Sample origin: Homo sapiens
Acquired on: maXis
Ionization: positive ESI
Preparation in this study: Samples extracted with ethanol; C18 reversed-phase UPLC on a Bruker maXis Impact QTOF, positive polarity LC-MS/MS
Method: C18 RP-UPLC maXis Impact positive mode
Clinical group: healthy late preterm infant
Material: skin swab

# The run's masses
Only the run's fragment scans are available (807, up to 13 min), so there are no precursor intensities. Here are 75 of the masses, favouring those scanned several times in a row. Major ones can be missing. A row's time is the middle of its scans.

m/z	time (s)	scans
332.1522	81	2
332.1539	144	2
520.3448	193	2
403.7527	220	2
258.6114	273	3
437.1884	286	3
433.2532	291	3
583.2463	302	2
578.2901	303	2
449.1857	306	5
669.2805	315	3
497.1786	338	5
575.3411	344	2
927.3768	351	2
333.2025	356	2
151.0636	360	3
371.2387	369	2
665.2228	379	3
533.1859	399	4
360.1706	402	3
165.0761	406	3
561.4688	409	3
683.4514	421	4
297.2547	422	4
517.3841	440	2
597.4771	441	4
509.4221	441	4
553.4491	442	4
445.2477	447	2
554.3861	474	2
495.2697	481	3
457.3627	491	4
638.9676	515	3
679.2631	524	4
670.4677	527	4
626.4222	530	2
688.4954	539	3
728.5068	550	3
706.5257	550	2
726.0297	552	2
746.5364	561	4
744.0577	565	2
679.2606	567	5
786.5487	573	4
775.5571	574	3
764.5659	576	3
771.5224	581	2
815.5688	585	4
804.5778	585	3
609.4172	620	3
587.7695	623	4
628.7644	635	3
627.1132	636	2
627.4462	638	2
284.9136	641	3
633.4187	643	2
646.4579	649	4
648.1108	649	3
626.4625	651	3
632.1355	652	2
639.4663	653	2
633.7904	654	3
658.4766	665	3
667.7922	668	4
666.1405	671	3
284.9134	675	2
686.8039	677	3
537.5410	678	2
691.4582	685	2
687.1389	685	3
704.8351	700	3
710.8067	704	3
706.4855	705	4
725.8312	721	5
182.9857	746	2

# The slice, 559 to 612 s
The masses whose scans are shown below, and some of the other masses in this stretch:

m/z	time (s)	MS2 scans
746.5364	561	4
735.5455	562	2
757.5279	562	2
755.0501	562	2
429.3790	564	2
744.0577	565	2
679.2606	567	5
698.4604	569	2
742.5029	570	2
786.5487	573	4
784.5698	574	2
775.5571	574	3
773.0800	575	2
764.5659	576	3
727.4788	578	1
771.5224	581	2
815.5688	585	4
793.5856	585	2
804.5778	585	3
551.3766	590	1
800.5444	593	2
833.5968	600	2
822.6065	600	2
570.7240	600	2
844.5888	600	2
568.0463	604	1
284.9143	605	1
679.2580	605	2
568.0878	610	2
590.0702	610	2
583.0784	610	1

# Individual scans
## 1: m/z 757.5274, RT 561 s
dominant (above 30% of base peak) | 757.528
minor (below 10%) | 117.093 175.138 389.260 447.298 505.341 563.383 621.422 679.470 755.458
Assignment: Tentative composition C42H75N2NaO6P+. Another ion of the same compound would help confirm this.
Annotated peaks: 757.528 C42H75N2NaO6P+ precursor | 117.093 C6H13O2+

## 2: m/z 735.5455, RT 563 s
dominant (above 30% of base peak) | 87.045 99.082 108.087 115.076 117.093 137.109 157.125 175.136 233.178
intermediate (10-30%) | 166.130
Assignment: Tentative composition C42H76N2O6P+. This scan alone may not settle the call.
Annotated peaks: 117.093 C6H13O2+ | 115.076 C6H11O2+ | 99.082 C6H11O+ | 87.045 C4H7O2+

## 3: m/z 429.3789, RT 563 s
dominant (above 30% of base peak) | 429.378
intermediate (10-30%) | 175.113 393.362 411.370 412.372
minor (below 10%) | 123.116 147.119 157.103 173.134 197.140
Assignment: Ion formula C29H49O2+; adduct and structure open.
Annotated peaks: 429.378 C29H49O2+ precursor | 175.113 C12H15O+ | 173.134 C13H17+ | 157.103 C12H13+ | 123.116 C9H15+

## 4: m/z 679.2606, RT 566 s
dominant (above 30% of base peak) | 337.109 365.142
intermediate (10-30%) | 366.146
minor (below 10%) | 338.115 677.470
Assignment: Ranked ion formulas (unconfirmed): C33H43O15+ 0.38. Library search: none.

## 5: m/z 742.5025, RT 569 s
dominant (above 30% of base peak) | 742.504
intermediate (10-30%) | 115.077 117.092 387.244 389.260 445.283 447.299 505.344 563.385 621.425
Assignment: Ranked ion formulas (unconfirmed): C40H73NO9P+ 0.28. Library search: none.

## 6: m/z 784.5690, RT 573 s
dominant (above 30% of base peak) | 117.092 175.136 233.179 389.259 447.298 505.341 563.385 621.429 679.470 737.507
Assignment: Tentative composition C44H83NO6PS+. This scan alone may not settle the call.
Ranked candidates for C44H83NO6PS [M]+: arachidonoyl monothiophosphatidylcholine, CCCCCC=CCC=CCC=CCC=CCCCC(=O)SC(COCCCCCCCCCCCCCCCC)COP(=O)(O)OCC[N+](C)(C)C: 0.27 | other: 0.73
Annotated peaks: 117.092 C6H13O2+

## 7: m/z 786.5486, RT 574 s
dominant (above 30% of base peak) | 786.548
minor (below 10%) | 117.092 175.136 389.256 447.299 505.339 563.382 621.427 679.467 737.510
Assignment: Tentatively the lipid PC O-36:6 (C44H78NO7P, [M+Na]+). Another ion of the same compound would help confirm this.
Annotated peaks: 786.548 C44H78NNaO7P+ precursor | 117.092 C6H13O2+

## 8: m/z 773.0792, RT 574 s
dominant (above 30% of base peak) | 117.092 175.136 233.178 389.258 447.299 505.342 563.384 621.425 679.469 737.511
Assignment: No formula scored well. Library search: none.

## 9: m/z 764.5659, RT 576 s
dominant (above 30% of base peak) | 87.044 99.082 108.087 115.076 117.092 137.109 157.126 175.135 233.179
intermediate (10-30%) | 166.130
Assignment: Comes out with scan 7, and together they fit one molecule, C44H78NO7P, as [M+Na]+ there and [M+H]+ here. The ion is then C44H79NO7P+.
Annotated peaks: 117.092 C6H13O2+ | 115.076 C6H11O2+ | 99.082 C6H11O+ | 87.044 C4H7O2+

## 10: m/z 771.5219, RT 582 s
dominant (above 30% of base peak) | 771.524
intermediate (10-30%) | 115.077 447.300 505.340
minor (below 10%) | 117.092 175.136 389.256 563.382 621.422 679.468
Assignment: No formula scored well. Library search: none.

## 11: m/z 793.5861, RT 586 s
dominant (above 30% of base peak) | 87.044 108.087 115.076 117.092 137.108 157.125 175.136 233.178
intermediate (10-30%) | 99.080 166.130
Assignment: Small ions: 87.044 C4H7O2+. No formula scored well. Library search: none.

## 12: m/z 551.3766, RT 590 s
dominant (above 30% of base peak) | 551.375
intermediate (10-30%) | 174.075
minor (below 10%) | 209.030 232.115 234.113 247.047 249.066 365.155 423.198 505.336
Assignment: Neutral losses: C2H6O to 505.336. No formula scored well. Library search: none.

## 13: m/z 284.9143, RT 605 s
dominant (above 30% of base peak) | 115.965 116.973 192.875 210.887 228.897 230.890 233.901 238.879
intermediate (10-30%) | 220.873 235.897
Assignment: Reads as inorganic or metal-containing ion.

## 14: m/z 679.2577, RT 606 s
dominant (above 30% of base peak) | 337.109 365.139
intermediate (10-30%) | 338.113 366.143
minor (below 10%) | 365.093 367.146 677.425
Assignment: Ranked ion formulas (unconfirmed): C33H43O15+ 0.29. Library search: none.

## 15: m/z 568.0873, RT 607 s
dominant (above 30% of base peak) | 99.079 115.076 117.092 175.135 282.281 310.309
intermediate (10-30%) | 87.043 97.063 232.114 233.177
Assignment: Small ions: 87.043 C4H7O2+. No formula scored well. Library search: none.

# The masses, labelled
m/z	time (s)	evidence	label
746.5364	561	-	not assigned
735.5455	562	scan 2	tentatively C42H76N2O6P+
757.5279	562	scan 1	tentatively C42H75N2NaO6P+
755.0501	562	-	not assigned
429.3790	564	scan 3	C29H49O2+
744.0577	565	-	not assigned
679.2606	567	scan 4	not assigned
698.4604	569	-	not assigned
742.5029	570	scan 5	not assigned
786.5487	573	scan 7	tentatively PC O-36:6, C44H78NO7P [M+Na]+
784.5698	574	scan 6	tentatively C44H83NO6PS+
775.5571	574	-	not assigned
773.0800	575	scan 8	not assigned
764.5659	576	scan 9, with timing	probably [M+H]+ of the molecule that gives 786.5487 (tentatively PC O-36:6)
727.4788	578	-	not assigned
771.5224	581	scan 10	not assigned
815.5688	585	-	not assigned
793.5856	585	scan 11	not assigned
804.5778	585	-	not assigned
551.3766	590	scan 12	not assigned
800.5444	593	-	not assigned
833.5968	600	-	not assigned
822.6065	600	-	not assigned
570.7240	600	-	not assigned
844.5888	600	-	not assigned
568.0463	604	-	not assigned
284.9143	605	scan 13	probably an inorganic or metal-containing ion
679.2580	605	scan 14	not assigned
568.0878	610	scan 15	not assigned
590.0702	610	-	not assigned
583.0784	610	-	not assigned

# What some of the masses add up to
- At 573 s, 2 masses probably come from one molecule, tentatively PC O-36:6 (C44H78NO7P): 786.5487 [M+Na]+ and 764.5659 [M+H]+.